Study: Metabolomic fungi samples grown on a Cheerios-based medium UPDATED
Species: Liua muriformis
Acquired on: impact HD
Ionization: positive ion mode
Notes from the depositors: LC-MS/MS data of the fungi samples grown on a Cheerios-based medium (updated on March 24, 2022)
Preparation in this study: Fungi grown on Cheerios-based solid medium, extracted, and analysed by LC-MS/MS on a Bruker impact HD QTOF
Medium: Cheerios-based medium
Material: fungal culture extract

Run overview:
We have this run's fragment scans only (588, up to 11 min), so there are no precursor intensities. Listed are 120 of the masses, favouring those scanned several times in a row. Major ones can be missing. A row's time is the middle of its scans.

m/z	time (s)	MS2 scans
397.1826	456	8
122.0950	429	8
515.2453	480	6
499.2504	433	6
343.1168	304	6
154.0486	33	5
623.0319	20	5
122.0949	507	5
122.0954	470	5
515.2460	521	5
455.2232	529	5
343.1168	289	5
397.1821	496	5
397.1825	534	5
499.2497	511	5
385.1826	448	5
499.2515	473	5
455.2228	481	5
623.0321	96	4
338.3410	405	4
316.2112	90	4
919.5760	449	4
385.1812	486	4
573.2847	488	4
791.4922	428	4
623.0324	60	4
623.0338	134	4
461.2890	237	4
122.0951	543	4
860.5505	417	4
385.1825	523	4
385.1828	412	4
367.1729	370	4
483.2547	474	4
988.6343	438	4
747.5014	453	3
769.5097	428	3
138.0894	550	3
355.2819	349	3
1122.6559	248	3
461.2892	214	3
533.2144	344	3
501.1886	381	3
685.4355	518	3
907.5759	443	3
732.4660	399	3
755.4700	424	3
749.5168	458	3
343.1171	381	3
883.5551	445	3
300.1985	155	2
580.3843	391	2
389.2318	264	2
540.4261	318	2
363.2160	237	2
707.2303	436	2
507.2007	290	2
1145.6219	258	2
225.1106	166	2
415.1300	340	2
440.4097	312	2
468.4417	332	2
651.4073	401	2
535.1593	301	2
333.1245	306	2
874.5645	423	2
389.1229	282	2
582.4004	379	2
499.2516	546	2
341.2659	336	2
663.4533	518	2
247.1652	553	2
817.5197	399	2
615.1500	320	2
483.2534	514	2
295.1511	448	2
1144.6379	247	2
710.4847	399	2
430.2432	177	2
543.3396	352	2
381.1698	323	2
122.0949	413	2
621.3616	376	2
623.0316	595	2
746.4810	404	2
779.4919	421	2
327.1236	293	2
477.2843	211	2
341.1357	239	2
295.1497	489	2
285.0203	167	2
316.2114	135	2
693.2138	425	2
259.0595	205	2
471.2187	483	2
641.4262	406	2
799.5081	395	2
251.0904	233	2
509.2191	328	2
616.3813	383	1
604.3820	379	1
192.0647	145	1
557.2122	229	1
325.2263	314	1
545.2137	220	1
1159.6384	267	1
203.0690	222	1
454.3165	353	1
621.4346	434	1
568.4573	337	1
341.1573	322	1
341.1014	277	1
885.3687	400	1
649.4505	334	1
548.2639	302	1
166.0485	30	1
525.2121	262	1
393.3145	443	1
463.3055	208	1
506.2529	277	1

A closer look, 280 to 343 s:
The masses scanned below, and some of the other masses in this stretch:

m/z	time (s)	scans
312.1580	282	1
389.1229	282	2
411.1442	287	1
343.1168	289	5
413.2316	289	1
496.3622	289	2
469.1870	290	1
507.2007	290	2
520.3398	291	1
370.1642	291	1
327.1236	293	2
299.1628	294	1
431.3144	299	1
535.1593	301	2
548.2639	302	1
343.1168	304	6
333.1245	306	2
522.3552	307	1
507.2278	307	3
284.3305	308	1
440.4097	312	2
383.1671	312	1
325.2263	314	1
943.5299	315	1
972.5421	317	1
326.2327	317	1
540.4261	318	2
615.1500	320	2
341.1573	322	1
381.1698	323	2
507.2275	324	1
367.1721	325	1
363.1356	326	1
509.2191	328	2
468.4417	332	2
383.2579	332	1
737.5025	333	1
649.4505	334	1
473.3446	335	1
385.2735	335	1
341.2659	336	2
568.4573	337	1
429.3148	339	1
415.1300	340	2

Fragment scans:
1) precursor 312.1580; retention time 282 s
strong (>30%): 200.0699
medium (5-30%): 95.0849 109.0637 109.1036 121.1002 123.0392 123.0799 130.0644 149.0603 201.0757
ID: Fragments with one fitting formula: 130.0644 C9H8N+, 123.0799 C8H11O+, 121.1002 C9H13+, 109.0637 C7H9O+, 95.0849 C7H11+. No formula scored well. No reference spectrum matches.

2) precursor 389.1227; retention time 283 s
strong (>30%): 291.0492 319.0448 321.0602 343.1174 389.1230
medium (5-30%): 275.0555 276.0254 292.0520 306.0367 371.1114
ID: The ion is C20H21O8+. A better scan would help confirm this.

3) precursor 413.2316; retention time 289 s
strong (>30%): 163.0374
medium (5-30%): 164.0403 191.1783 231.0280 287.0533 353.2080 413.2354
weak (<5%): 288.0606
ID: Tentatively Stachybotrysin B, CC(=O)OC1CCC2(C)C(CCC(C)C23Cc2c(O)cc(CO)c(C=O)c2O3)C1(C)C or a related isomer (C25H34O6, [M+H-H2O]+).
Peak formulas, by exact mass: 163.0374 = C9H7O3+; 191.1783 = C14H23+; 353.2080 = C23H29O3+ loss of C2H4O2
Ranked candidates for C25H34O6 [M+H-H2O]+: Stachybotrysin B, CC(=O)OC1CCC2(C)C(CCC(C)C23Cc2c(O)cc(CO)c(C=O)c2O3)C1(C)C (0.06); Myrothecisin C, CC(=O)OC1CC=C2C(CCC(C)C2(C)Cc2c(O)cc(CO)c(C=O)c2O)C1(C)C (0.05); other (0.89)

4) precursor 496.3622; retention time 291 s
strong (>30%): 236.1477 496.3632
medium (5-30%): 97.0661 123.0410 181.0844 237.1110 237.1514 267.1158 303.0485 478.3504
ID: Lipid: LDGTS 18:3 (C28H49NO6, [M+H]+). Double-bond position and branching are not determined.
Peak formulas, by exact mass: 181.0844 = C10H13O3+; 236.1477 = C10H22NO5+; 237.1110 = C13H17O4+; 478.3504 = C28H48NO5+ loss of H2O; 496.3632 = C28H50NO6+ (precursor)

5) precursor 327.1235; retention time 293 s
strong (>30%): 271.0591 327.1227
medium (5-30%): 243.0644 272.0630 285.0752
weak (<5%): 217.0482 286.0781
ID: Neutral losses: C3H6 to 285.0752, C4H8 to 271.0591. Formula candidates: C20H15N4O+ 0.45. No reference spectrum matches.

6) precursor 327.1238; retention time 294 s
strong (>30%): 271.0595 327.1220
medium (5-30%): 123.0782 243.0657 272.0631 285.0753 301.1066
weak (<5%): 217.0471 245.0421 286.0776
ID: Neutral losses: C3H6 to 285.0753, C4H8 to 271.0595. Formula candidates: C20H15N4O+ 0.37. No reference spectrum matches.

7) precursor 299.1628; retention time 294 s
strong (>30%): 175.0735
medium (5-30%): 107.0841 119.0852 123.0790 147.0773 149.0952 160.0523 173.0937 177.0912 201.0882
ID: Tentative composition C19H23O3+.
Peak formulas, by exact mass: 107.0841 = C8H11+ loss of C11H12O3; 119.0852 = C9H11+ loss of C10H12O3; 123.0790 = C8H11O+ loss of C11H12O2; 149.0952 = C10H13O+ loss of C9H10O2; 173.0937 = C12H13O+ loss of C7H10O2; 175.0735 = C11H11O2+ loss of C8H12O; 201.0882 = C13H13O2+ loss of C6H10O

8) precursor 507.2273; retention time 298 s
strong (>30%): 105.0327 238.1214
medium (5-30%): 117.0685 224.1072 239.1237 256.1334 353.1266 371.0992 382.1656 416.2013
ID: [M+H]+ of C32H30N2O4, probably Asperphenamate, O=C(NC(COC(=O)C(Cc1ccccc1)NC(=O)c1ccccc1)Cc1ccccc1)c1ccccc1.
Peak formulas, by exact mass: 105.0327 = C7H5O+ benzoyl; 117.0685 = C9H9+; 238.1214 = C16H16NO+ (*CC(Cc1ccccc1)NC(=O)c1ccccc1); 353.1266 = C23H17N2O2+ loss of C9H14O2; 371.0992 = C22H15N2O4+ loss of C10H16; 382.1656 = C25H22N2O2+•
Ranked candidates for C32H30N2O4 [M+H]+: Asperphenamate, O=C(NC(COC(=O)C(Cc1ccccc1)NC(=O)c1ccccc1)Cc1ccccc1)c1ccccc1 (0.79); other (0.21)

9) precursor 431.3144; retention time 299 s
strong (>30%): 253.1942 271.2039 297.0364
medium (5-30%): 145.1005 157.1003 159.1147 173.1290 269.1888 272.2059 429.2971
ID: The ion is C27H43O4+.

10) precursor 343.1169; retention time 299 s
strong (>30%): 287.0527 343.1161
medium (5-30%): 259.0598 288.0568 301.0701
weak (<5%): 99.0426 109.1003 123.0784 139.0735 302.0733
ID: Neutral losses: C4H8 to 287.0527. Fragments with one fitting formula: 109.1003 C8H13+. No formula scored well. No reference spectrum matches.

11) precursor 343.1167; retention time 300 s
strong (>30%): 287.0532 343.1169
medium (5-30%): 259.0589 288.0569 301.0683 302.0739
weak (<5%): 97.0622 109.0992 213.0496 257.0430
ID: Neutral losses: C3H6 to 301.0683, C4H8 to 287.0532. No formula scored well. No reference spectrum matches.

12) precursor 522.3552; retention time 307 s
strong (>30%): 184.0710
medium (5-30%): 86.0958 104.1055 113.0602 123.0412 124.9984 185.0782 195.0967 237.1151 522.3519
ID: lysophosphatidylcholine; LPC 18:1; C26H52NO7P; [M+H]+.
Peak formulas, by exact mass: 86.0958 = C5H12N+; 104.1055 = C5H14NO+; 124.9984 = C2H6O4P+; 184.0710 = C5H15NO4P+; 185.0782 = C9H13O4+; 522.3519 = C26H53NO7P+ (precursor)

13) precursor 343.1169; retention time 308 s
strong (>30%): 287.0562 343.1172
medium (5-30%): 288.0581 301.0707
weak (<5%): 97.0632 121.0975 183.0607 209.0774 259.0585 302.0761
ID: No formula scored well. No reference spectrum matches.

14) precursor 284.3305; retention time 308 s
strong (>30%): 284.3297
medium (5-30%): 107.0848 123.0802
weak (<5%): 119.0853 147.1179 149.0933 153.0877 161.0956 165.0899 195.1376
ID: No formula scored well. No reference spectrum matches.

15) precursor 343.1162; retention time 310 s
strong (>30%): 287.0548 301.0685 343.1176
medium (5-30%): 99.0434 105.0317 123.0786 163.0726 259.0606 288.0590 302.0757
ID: Fragments with one fitting formula: 99.0434 C5H7O2+. No formula scored well. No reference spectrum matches.

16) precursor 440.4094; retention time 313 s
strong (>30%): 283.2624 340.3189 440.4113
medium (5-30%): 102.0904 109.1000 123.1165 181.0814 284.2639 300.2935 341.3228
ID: Fragments with one fitting formula: 123.1165 C9H15+, 109.1000 C8H13+, 102.0904 C5H12NO+. No formula scored well. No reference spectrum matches.

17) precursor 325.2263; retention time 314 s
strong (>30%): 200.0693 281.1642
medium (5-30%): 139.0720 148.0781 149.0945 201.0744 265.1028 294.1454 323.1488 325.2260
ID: Tentative composition C21H29N2O+. Some main peaks are unassigned, so the spectrum may be mixed.

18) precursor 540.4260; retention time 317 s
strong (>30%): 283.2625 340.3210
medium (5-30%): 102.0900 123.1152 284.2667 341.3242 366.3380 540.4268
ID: Tentative composition C31H58NO6+. A better scan would help confirm this.

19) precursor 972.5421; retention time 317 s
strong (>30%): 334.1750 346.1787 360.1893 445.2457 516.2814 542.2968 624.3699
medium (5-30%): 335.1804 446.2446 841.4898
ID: No formula scored well. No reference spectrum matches.

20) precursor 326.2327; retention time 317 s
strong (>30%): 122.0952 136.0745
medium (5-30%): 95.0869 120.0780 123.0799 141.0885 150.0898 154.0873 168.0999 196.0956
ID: Likely formula C18H31NO4 ([M+H]+, ion C18H32NO4+).
Peak formulas, by exact mass: 122.0952 = C8H12N+; 123.0799 = C8H11O+; 136.0745 = C8H10NO+ loss of C10H22O3; 150.0898 = C9H12NO+ loss of C9H20O3; 168.0999 = C9H14NO2+ loss of C9H18O2; 196.0956 = C10H14NO3+ loss of C8H18O

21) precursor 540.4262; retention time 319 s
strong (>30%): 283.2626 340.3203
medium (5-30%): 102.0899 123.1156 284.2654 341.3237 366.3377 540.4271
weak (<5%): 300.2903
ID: Tentative composition C31H58NO6+. A better scan would help confirm this.

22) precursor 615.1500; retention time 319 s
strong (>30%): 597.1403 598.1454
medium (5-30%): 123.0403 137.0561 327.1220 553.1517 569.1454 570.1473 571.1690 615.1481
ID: Formula only (level 4): C25H30BrF3N6O4, [M+H]+.
Peak formulas, by exact mass: 553.1517 = C23H31BrFN6O4+ loss of C2F2; 569.1454 = C24H29BrF3N6O2+ loss of CH2O2; 570.1473 = C24H31BrF2N5O4+ loss of CFN; 597.1403 = C25H29BrF3N6O3+ loss of H2O; 615.1481 = C25H31BrF3N6O4+ (precursor)

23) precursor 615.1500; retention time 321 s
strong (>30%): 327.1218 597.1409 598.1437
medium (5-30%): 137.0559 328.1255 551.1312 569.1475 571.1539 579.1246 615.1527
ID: Neutral losses: 2 H2O to 579.1246, CO2 to 571.1539, CH2O2 + H2O to 551.1312. No formula scored well. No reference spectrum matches.

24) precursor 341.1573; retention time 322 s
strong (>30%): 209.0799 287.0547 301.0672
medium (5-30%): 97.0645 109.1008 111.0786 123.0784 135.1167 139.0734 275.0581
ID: Tentative composition C15H26NaO7+. The call may need more than this one scan.

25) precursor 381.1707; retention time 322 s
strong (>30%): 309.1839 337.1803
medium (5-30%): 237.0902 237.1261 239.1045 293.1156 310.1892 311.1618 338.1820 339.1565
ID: Probably not a sample metabolite as such: calcium adduct ion, CaC16H34O5Cl+.

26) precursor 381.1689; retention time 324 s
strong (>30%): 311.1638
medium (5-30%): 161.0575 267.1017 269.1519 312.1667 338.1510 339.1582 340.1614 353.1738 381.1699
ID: The ion is C23H25O5+. A better scan would help confirm this.

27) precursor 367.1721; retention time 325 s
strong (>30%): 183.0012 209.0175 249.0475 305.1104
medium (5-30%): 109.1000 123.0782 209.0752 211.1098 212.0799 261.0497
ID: Tentative composition C17H28NaO7+. The call may need more than this one scan. Some main peaks are unassigned, so the spectrum may be mixed.

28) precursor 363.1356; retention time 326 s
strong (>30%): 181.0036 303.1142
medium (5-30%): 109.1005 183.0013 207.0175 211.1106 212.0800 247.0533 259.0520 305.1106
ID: Fragments with one fitting formula: 109.1005 C8H13+. No formula scored well. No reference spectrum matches.

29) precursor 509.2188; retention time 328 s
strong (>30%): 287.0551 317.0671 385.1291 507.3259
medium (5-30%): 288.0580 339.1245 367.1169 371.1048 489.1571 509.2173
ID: No formula scored well. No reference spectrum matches.

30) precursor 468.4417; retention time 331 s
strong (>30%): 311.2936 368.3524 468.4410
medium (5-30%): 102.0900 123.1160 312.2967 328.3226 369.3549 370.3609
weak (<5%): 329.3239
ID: Tentative composition C29H58NO3+. A better scan would help confirm this.

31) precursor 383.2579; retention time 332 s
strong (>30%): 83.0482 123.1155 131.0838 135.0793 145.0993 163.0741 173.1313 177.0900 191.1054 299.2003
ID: Tentative composition C25H35O3+. A better scan would help confirm this.
Peak formulas, by exact mass: 83.0482 = C5H7O+; 123.1155 = C9H15+; 131.0838 = C10H11+; 135.0793 = C9H11O+; 145.0993 = C11H13+; 163.0741 = C10H11O2+; 173.1313 = C13H17+; 177.0900 = C11H13O2+; 191.1054 = C12H15O2+ loss of C13H20O

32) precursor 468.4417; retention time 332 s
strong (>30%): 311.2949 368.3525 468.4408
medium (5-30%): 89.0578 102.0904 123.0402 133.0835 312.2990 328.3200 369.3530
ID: Tentative composition C29H58NO3+. A better scan would help confirm this.

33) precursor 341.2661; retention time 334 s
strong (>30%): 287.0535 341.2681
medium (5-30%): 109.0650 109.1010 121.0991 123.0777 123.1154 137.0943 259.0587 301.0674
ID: Fragments with one fitting formula: 123.1154 C9H15+, 109.1010 C8H13+. No formula scored well. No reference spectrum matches.

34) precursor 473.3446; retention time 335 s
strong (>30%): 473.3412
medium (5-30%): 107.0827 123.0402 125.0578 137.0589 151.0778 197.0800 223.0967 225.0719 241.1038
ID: Tentative composition C24H50NaO7+. This ion alone may not settle the call.

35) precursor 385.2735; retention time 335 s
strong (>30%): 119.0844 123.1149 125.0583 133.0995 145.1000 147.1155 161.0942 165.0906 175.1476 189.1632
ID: The ion is C25H37O3+.
Peak formulas, by exact mass: 119.0844 = C9H11+; 123.1149 = C9H15+; 125.0583 = C7H9O2+; 133.0995 = C10H13+; 145.1000 = C11H13+; 147.1155 = C11H15+; 161.0942 = C11H13O+

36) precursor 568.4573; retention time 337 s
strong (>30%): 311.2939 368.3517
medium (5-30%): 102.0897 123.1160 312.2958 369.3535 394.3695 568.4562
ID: Tentative composition C33H62NO6+. A better scan would help confirm this.

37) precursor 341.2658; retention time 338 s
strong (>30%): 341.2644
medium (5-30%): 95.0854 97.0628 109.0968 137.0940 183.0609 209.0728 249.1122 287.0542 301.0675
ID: Fragments with one fitting formula: 95.0854 C7H11+. No formula scored well. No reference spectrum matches.

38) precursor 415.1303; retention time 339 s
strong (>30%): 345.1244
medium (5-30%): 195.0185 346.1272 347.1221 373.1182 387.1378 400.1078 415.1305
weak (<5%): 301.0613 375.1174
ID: Tentative composition C23H24ClO5+. A better scan would help confirm this.

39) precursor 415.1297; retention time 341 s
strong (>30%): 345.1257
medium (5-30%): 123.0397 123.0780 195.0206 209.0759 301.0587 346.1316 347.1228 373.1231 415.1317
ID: Tentative composition C23H24ClO5+. A better scan would help confirm this.

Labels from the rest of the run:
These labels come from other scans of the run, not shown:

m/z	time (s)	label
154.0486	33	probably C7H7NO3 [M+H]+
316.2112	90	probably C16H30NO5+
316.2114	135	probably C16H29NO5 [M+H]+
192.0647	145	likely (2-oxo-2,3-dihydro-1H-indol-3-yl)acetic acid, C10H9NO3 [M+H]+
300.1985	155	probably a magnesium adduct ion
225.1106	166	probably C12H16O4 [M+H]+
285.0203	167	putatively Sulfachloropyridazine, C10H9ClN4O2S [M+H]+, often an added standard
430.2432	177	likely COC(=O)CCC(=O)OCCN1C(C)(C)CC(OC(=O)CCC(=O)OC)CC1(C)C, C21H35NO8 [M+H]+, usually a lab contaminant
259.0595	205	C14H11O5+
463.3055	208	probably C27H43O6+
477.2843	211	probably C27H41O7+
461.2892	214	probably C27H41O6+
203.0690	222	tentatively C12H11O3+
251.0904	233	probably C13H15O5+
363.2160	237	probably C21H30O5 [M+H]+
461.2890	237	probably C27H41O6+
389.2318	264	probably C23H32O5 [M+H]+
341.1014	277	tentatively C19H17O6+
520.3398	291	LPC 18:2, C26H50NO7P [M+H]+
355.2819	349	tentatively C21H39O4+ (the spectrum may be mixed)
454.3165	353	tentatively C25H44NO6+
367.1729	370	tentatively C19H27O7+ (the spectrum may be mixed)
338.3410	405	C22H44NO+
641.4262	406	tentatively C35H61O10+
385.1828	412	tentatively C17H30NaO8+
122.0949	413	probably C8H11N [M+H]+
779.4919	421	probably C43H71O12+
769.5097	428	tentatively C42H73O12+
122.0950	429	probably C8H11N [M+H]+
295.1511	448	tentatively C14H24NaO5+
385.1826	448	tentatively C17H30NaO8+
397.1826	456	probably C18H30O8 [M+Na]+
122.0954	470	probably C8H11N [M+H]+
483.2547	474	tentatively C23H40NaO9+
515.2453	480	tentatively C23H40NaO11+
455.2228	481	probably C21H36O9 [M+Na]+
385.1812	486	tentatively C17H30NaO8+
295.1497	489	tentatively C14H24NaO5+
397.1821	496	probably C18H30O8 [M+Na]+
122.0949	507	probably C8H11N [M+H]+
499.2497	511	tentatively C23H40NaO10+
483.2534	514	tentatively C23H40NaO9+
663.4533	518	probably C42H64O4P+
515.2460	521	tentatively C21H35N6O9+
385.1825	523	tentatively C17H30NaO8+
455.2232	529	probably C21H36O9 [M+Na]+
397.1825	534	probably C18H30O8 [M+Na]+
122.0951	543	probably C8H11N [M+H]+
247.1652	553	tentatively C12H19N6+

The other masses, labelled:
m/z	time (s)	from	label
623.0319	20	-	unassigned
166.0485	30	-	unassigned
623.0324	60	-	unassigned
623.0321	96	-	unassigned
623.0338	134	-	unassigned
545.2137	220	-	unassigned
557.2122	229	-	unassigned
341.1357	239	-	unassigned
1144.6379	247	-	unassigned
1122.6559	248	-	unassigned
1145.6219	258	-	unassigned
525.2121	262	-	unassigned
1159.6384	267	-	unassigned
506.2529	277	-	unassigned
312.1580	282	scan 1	unassigned
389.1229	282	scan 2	probably C20H21O8+
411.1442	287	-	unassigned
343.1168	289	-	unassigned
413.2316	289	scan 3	tentatively Stachybotrysin B or an isomer, C25H34O6 [M+H-H2O]+
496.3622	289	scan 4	LDGTS 18:3, C28H49NO6 [M+H]+
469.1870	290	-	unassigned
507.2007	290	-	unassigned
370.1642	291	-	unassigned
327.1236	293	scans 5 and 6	unassigned
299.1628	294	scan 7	tentatively C19H23O3+
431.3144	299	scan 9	probably C27H43O4+
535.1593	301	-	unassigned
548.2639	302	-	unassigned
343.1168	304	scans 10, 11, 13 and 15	unassigned
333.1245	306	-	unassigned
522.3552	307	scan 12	LPC 18:1, C26H52NO7P [M+H]+
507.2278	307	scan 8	likely Asperphenamate, C32H30N2O4 [M+H]+
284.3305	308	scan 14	unassigned
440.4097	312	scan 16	unassigned
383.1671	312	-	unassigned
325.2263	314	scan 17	tentatively C21H29N2O+ (the spectrum may be mixed)
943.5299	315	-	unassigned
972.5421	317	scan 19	unassigned
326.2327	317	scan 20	probably C18H31NO4 [M+H]+
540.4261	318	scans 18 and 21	tentatively C31H58NO6+
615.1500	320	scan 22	probably C25H30BrF3N6O4 [M+H]+
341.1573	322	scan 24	tentatively C15H26NaO7+
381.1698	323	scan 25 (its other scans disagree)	probably a calcium adduct ion
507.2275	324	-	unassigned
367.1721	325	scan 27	tentatively C17H28NaO7+ (the spectrum may be mixed)
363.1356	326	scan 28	unassigned
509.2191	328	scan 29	unassigned
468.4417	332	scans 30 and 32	tentatively C29H58NO3+
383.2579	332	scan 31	tentatively C25H35O3+
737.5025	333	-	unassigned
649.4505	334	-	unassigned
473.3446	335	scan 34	tentatively C24H50NaO7+
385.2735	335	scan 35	C25H37O3+
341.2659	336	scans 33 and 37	unassigned
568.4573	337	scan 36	tentatively C33H62NO6+
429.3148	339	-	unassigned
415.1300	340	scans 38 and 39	tentatively C23H24ClO5+
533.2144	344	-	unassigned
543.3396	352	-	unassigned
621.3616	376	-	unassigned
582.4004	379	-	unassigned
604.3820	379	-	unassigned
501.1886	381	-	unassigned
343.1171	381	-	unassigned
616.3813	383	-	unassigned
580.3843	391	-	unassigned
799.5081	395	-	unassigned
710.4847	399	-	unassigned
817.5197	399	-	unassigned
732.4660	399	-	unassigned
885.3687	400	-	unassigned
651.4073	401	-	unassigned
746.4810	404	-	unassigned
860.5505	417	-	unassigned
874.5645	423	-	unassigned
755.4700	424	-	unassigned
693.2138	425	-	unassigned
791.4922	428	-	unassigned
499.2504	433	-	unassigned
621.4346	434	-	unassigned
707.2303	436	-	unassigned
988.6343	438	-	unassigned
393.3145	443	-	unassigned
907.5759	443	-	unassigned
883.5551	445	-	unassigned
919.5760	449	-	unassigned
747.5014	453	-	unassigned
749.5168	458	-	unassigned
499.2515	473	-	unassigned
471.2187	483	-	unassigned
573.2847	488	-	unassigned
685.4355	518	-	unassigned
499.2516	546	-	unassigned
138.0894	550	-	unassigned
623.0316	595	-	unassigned